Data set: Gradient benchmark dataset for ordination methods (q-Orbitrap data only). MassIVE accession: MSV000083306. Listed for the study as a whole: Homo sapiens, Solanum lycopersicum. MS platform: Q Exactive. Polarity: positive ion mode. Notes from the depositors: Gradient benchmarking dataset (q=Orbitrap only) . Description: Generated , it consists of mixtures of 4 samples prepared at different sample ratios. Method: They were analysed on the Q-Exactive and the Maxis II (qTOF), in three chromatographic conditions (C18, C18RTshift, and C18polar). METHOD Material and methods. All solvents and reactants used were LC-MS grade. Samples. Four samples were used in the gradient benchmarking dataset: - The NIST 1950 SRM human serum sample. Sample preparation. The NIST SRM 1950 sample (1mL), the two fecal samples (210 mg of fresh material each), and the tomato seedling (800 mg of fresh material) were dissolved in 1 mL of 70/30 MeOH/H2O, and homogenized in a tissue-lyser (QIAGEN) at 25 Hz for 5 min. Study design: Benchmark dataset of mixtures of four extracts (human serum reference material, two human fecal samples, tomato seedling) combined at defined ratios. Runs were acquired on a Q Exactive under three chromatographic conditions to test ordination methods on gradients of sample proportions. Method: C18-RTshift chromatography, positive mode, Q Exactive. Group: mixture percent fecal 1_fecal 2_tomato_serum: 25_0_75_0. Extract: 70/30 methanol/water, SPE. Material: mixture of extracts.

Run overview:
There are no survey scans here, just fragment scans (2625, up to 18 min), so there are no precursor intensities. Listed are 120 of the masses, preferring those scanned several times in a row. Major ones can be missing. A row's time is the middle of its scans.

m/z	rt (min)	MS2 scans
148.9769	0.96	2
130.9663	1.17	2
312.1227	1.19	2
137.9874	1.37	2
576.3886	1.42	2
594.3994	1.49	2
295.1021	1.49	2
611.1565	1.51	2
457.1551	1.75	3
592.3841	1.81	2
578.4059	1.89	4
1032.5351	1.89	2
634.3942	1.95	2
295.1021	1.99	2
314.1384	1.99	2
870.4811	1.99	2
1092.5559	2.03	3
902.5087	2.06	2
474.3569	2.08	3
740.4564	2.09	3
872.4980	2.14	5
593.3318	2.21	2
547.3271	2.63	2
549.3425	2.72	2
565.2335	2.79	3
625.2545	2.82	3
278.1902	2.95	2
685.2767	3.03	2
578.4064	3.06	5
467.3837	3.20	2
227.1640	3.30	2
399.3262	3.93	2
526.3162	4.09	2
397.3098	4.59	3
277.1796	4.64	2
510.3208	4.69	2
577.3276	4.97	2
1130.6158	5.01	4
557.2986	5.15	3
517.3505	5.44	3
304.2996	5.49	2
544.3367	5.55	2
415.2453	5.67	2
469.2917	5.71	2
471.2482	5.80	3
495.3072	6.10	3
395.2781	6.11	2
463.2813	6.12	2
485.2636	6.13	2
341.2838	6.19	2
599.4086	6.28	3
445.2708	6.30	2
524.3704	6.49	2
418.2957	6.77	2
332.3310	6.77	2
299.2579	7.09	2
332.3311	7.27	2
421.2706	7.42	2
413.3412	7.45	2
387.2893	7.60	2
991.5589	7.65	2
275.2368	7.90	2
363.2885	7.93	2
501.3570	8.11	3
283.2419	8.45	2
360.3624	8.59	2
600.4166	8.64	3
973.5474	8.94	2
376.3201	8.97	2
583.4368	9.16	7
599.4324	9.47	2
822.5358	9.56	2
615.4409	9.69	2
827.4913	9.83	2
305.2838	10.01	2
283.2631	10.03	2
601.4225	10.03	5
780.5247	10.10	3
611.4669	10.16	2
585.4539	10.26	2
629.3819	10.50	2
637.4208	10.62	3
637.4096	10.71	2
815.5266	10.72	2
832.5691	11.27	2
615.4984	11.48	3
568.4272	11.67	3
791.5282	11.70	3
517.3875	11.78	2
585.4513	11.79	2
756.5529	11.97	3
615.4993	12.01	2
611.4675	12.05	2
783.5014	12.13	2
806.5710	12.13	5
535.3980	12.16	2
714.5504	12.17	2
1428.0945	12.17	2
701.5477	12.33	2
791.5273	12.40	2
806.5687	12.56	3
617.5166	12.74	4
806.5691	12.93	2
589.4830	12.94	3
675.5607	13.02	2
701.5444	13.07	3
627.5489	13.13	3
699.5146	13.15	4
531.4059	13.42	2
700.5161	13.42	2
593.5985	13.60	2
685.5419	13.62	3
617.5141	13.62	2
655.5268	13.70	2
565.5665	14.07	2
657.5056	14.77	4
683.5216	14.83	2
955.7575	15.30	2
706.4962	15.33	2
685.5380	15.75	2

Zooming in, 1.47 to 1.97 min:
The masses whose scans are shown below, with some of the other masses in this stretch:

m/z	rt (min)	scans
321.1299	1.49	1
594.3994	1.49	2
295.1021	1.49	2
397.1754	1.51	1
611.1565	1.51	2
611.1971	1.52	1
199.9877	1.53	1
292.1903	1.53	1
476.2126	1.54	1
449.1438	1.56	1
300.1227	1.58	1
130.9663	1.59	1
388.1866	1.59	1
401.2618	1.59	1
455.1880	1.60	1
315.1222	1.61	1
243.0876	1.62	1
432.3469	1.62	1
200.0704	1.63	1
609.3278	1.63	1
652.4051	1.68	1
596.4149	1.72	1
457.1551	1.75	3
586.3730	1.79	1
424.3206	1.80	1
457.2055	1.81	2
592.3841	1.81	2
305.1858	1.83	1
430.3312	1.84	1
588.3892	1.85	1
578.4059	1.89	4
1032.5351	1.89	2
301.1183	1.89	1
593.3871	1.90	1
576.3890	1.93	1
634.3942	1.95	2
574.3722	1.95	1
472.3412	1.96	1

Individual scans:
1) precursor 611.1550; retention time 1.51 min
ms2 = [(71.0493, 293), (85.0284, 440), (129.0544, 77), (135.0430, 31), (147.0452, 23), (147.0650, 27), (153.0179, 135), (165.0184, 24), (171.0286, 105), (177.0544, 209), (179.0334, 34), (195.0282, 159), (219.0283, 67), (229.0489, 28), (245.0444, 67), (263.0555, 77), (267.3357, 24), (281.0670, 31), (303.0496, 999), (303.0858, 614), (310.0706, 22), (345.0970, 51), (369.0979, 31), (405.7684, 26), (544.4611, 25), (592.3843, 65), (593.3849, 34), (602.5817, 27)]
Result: Candidate ion formulas, none certain: C34H27O11+, score 0.59. If right, neutral C34H26O11, [M+H]+. If C34H27O11+: assigned ions: 345.0970 C18H17O7+, 303.0858 C16H15O6+, 303.0496 C15H11O7+, 263.0555 C13H11O6+, 245.0444 C13H9O5+, 219.0283 C11H7O5+, 195.0282 C9H7O5+, 177.0544 C10H9O3+, 171.0286 C7H7O5+, 153.0179 C7H5O4+, 129.0544 C6H9O3+, 85.0284 C4H5O2+, 71.0493 C4H7O+.

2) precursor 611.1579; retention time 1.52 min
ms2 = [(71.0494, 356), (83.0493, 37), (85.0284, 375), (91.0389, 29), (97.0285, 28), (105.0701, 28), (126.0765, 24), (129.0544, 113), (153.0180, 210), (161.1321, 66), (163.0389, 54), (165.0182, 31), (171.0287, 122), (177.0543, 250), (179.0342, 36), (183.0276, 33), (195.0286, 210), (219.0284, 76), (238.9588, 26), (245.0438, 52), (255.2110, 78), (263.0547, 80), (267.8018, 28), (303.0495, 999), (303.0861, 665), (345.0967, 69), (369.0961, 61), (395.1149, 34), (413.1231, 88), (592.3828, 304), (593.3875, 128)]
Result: Ion formula probably C27H31O16+. The call may need more than this one scan. Confidence 0.57.
Peak assignments:
  413.1231 C22H21O8+
  369.0961 C20H17O7+
  345.0967 C18H17O7+
  303.0861 C16H15O6+
  303.0495 C15H11O7+
  263.0547 C13H11O6+
  255.2110 C19H27+
  245.0438 C13H9O5+
  219.0284 C11H7O5+
  195.0286 C9H7O5+
  177.0543 C10H9O3+
  171.0287 C7H7O5+
  163.0389 C9H7O3+
  161.1321 C12H17+
  153.0180 C7H5O4+
  129.0544 C6H9O3+
  85.0284 C4H5O2+
  71.0494 C4H7O+

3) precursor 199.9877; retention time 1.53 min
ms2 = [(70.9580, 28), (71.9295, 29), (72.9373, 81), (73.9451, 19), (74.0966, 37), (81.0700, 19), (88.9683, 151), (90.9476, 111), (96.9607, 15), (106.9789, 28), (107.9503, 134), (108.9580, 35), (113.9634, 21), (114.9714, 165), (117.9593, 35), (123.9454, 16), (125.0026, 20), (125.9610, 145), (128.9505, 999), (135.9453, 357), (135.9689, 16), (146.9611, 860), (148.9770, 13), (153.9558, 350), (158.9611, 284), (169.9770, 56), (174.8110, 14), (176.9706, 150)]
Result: Reads as inorganic or metal-containing ion. Confidence 0.80.

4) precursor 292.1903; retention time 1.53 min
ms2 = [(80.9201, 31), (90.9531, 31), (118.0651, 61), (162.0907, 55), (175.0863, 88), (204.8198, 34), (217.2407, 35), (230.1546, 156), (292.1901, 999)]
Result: Low-mass fragments fit 162.0907 C10H12NO+, 118.0651 C8H8N+.

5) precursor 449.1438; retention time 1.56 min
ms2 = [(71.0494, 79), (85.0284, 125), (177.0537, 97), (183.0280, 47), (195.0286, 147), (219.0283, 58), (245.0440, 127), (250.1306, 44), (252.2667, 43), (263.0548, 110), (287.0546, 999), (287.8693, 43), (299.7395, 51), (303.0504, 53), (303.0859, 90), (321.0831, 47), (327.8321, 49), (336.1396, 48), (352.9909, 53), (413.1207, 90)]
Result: C22H25O10+; most likely C22H24O10 as [M+H]+. No structure assigned. Confidence 0.83.
Peak assignments:
  303.0859 C16H15O6+
  303.0504 C15H11O7+
  287.0546 C15H11O6+
  263.0548 C13H11O6+
  245.0440 C13H9O5+
  219.0283 C11H7O5+
  195.0286 C9H7O5+
  183.0280 C8H7O5+
  177.0537 C10H9O3+
  85.0284 C4H5O2+
  71.0494 C4H7O+

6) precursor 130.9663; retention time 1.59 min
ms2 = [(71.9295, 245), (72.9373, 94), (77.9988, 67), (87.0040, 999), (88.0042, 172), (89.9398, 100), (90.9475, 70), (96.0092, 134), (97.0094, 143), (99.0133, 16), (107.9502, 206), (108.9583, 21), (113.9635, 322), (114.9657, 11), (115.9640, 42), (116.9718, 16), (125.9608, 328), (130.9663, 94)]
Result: Probably not a sample metabolite as such: iron adduct ion, FeC2H5NO2+. Confidence 0.97.

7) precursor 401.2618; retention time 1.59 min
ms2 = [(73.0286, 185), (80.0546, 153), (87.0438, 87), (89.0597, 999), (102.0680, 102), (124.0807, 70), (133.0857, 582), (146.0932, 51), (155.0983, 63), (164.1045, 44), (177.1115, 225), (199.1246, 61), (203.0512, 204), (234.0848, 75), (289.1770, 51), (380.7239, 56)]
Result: Low-mass fragments fit 89.0597 C4H9O2+, 87.0438 C4H7O2+, 73.0286 C3H5O2+. Possible markers: 89.0597 (polyethylene glycol unit).

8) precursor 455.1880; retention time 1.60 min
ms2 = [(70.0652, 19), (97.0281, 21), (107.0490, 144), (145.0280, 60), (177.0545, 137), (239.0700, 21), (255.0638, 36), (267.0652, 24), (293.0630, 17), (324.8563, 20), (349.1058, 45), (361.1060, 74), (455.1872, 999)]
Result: Low-mass fragments fit 107.0490 C7H7O+, 97.0281 C5H5O2+, 70.0652 C4H8N+.

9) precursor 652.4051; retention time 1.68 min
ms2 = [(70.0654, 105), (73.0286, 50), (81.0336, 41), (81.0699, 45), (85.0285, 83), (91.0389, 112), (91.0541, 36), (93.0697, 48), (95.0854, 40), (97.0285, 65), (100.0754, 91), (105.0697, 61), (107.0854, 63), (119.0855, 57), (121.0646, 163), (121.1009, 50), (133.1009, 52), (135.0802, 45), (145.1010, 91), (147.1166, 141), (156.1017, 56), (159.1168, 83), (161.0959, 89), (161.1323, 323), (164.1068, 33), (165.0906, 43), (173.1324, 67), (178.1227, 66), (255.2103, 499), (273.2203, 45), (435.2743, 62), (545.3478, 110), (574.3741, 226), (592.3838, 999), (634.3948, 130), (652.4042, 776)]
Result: Ion formula C35H58NO10+; adduct and structure open. Confidence 0.98.
Peak assignments:
  652.4042 C35H58NO10+ precursor
  634.3948 C35H56NO9+ (H2O lost)
  592.3838 C33H54NO8+ (C2H4O2 lost)
  574.3741 C33H52NO7+ (C2H6O3 lost)
  545.3478 C32H49O7+
  435.2743 C25H39O6+
  273.2203 C19H29O+
  255.2103 C19H27+
  178.1227 C11H16NO+
  173.1324 C13H17+
  165.0906 C10H13O2+
  161.1323 C12H17+
  161.0959 C11H13O+
  159.1168 C12H15+
  156.1017 C8H14NO2+
  145.1010 C11H13+
  135.0802 C9H11O+
  121.0646 C8H9O+
  119.0855 C9H11+
  107.0854 C8H11+
  105.0697 C8H9+
  100.0754 C5H10NO+
  97.0285 C5H5O2+
  95.0854 C7H11+
  93.0697 C7H9+
  91.0389 C3H7O3+
  85.0285 C4H5O2+
  81.0699 C6H9+
  81.0336 C5H5O+
  73.0286 C3H5O2+
  70.0654 C4H8N+

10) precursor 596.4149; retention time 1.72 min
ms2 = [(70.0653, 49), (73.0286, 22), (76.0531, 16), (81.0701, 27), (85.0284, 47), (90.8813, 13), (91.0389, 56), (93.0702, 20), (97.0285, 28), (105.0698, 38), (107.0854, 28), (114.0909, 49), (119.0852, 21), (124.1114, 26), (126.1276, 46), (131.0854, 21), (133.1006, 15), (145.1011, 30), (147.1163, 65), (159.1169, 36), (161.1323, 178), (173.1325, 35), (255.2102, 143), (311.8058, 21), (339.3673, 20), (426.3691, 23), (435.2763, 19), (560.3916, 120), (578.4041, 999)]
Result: C33H58NO8+; most likely C33H57NO8 as [M+H]+. No structure assigned. Confidence 0.89. Likely class: Steroids and steroid derivatives.
Peak assignments:
  578.4041 C33H56NO7+ (H2O lost)
  255.2102 C19H27+
  161.1323 C12H17+
  126.1276 C8H16N+
  114.0909 C6H12NO+
  91.0389 C3H7O3+
  85.0284 C4H5O2+
  70.0653 C4H8N+
Ranked candidates for C33H57NO8 [M+H]+:
  14% Jurubin, CC(CCC1(O)OC2CC3C4CCC5CC(N)CCC5(C)C4CCC3(C)C2C1C)COC1OC(CO)C(O)C(O)C1O
  9% CC1CCC2(NC1)OC1CC3C4CCC5CC(OC(O)C(O)C(O)C(O)C(O)CO)CCC5(C)C4CCC3(C)C1C2C (in silico)
  77% other

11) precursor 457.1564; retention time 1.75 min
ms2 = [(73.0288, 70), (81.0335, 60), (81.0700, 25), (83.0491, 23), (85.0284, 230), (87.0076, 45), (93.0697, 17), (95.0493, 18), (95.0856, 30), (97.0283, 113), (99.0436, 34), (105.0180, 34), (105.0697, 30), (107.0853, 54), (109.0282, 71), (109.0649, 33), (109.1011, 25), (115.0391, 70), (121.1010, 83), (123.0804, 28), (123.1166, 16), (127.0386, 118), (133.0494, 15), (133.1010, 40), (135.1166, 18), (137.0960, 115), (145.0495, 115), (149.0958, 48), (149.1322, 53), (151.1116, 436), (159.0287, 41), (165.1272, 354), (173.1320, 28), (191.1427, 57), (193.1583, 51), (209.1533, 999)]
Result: Ion formula probably C17H29O14+. A better scan would help confirm this. Confidence 0.89.
Peak assignments:
  209.1533 C13H21O2+
  193.1583 C13H21O+
  191.1427 C13H19O+
  165.1272 C11H17O+
  159.0287 C6H7O5+
  151.1116 C10H15O+
  149.1322 C11H17+
  149.0958 C10H13O+
  145.0495 C6H9O4+
  137.0960 C9H13O+
  127.0386 C6H7O3+
  115.0391 C5H7O3+
  109.0282 C6H5O2+
  107.0853 C8H11+
  97.0283 C5H5O2+
  87.0076 C3H3O3+
  85.0284 C4H5O2+
  81.0335 C5H5O+
  73.0288 C3H5O2+

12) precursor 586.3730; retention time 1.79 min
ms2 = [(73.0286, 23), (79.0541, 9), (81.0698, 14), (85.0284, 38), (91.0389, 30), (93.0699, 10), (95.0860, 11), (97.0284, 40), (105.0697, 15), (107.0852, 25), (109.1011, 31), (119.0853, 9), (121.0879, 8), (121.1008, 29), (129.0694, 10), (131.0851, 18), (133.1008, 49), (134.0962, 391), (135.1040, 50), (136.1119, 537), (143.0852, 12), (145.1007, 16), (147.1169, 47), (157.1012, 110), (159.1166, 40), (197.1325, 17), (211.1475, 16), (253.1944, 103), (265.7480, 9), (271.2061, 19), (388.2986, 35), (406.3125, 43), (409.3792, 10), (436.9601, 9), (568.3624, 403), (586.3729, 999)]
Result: Ion formula C34H52NO7+; adduct and structure open. Confidence 0.93. Likely class: Steroids and steroid derivatives.
Peak assignments:
  586.3729 C34H52NO7+ precursor
  568.3624 C34H50NO6+ (H2O lost)
  388.2986 C28H38N+
  253.1944 C19H25+
  159.1166 C12H15+
  157.1012 C12H13+
  136.1119 C9H14N+
  134.0962 C9H12N+
  109.1011 C8H13+
  107.0852 C8H11+
  97.0284 C5H5O2+
  91.0389 C3H7O3+
  85.0284 C4H5O2+
  73.0286 C3H5O2+

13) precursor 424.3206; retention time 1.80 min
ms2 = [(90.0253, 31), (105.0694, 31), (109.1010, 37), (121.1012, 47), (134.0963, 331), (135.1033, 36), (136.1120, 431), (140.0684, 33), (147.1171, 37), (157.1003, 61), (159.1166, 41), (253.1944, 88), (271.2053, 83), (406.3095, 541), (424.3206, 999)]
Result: Ion formula C28H42NO2+; adduct and structure open. Confidence 0.99. Likely class: Steroids and steroid derivatives.
Peak assignments:
  424.3206 C28H42NO2+ precursor
  406.3095 C28H40NO+ (H2O lost)
  271.2053 C19H27O+
  253.1944 C19H25+
  159.1166 C12H15+
  157.1003 C12H13+
  136.1120 C9H14N+
  134.0963 C9H12N+
  109.1010 C8H13+
  105.0694 C8H9+

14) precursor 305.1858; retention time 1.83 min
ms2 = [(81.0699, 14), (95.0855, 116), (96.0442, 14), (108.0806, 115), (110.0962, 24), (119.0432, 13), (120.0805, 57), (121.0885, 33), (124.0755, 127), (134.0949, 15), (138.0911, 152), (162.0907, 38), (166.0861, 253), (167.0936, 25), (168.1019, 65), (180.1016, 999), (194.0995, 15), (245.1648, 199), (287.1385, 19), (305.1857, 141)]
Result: Ion formula C17H25N2O3+; adduct and structure open. Confidence 0.98.
Peak assignments:
  305.1857 C17H25N2O3+ precursor
  245.1648 C15H21N2O+ (C2H4O2 lost)
  180.1016 C10H14NO2+
  168.1019 C9H14NO2+
  166.0861 C9H12NO2+
  138.0911 C8H12NO+
  124.0755 C7H10NO+
  120.0805 C8H10N+
  108.0806 C7H10N+
  95.0855 C7H11+

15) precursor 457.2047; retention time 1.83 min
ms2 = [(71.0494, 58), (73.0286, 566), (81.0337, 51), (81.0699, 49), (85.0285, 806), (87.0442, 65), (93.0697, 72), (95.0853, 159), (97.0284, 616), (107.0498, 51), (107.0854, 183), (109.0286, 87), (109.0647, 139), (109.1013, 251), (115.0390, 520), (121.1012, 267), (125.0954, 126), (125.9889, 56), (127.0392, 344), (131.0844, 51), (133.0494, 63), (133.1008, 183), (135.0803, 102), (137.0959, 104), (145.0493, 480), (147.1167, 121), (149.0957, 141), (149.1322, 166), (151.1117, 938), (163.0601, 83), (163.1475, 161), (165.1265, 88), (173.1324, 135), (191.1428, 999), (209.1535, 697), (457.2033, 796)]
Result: Low-mass fragments fit 173.1324 C13H17+, 163.1475 C12H19+, 163.0601 C6H11O5+, 151.1117 C10H15O+, 149.1322 C11H17+, 149.0957 C10H13O+, 145.0493 C6H9O4+, 137.0959 C9H13O+, 135.0803 C9H11O+, 133.0494 C5H9O4+, 127.0392 C6H7O3+, 115.0390 C5H7O3+, 109.1013 C8H13+, 109.0647 C7H9O+, 109.0286 C6H5O2+, 107.0854 C8H11+, 97.0284 C5H5O2+, 95.0853 C7H11+, 93.0697 C7H9+, 87.0442 C4H7O2+, 85.0285 C4H5O2+, 81.0337 C5H5O+, 73.0286 C3H5O2+, 71.0494 C4H7O+. Candidate ion formulas, none certain: C20H34NaO10+, score 0.28.

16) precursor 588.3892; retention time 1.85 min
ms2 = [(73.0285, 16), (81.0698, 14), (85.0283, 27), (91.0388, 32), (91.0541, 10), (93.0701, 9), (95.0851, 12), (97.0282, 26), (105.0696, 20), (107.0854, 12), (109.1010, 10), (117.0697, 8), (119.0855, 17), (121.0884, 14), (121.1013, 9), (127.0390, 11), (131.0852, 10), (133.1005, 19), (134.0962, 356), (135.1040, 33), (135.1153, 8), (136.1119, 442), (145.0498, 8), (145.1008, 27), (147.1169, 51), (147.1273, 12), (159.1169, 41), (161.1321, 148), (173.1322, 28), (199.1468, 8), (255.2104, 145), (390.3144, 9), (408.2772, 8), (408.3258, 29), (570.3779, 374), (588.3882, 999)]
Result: Ion formula C34H54NO7+; adduct and structure open. Confidence 0.97.
Peak assignments:
  588.3882 C34H54NO7+ precursor
  570.3779 C34H52NO6+ (H2O lost)
  408.3258 C28H42NO+
  255.2104 C19H27+
  173.1322 C13H17+
  161.1321 C12H17+
  159.1169 C12H15+
  145.1008 C11H13+
  136.1119 C9H14N+
  134.0962 C9H12N+
  105.0696 C8H9+
  97.0282 C5H5O2+
  91.0388 C3H7O3+
  85.0283 C4H5O2+

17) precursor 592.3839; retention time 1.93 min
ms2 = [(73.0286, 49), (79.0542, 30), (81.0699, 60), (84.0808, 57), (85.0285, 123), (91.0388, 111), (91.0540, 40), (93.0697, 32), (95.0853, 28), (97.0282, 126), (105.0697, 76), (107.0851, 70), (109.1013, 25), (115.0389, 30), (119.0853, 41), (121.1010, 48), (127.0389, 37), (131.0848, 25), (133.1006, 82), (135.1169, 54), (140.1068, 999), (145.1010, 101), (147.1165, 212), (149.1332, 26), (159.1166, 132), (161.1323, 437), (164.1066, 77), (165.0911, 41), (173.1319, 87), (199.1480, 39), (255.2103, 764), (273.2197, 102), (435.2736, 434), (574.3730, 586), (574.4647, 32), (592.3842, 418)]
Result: Ion formula C33H54NO8+; adduct and structure open. Confidence 0.99. Likely class: Steroids and steroid derivatives.
Peak assignments:
  592.3842 C33H54NO8+ precursor
  574.3730 C33H52NO7+ (H2O lost)
  435.2736 C25H39O6+
  255.2103 C19H27+
  173.1319 C13H17+
  165.0911 C10H13O2+
  164.1066 C10H14NO+
  161.1323 C12H17+
  159.1166 C12H15+
  145.1010 C11H13+
  140.1068 C8H14NO+
  119.0853 C9H11+
  107.0851 C8H11+
  105.0697 C8H9+
  97.0282 C5H5O2+
  91.0388 C3H7O3+
  85.0285 C4H5O2+
  84.0808 C5H10N+
  81.0699 C6H9+
  73.0286 C3H5O2+

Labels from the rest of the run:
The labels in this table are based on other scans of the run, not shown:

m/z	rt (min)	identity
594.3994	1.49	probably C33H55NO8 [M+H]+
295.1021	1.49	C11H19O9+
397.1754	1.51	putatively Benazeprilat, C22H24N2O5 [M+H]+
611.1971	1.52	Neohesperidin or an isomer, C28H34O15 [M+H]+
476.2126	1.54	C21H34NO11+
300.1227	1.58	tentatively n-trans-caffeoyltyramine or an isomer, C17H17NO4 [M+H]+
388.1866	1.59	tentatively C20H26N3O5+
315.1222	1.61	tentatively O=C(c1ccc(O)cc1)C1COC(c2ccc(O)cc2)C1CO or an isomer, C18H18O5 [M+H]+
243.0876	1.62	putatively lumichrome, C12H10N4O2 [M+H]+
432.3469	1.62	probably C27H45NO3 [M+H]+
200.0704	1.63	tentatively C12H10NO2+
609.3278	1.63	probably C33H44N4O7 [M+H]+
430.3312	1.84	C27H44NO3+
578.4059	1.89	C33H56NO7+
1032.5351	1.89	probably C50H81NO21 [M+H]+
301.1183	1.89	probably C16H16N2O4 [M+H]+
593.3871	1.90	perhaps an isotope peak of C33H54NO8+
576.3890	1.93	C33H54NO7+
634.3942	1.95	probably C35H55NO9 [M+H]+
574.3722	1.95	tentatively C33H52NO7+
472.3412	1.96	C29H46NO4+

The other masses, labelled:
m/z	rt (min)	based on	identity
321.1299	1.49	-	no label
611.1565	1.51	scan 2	tentatively C27H31O16+
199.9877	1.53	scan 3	probably an inorganic or metal-containing ion
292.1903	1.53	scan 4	no label
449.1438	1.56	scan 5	probably C22H24O10 [M+H]+
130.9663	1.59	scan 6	probably an iron adduct ion
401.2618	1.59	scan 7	no label
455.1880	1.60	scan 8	no label
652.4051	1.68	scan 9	C35H58NO10+
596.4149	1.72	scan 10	probably C33H57NO8 [M+H]+
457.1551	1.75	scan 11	tentatively C17H29O14+
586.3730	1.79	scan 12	C34H52NO7+
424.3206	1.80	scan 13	C28H42NO2+
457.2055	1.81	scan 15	no label
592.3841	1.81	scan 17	C33H54NO8+
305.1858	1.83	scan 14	C17H25N2O3+
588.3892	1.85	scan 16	C34H54NO7+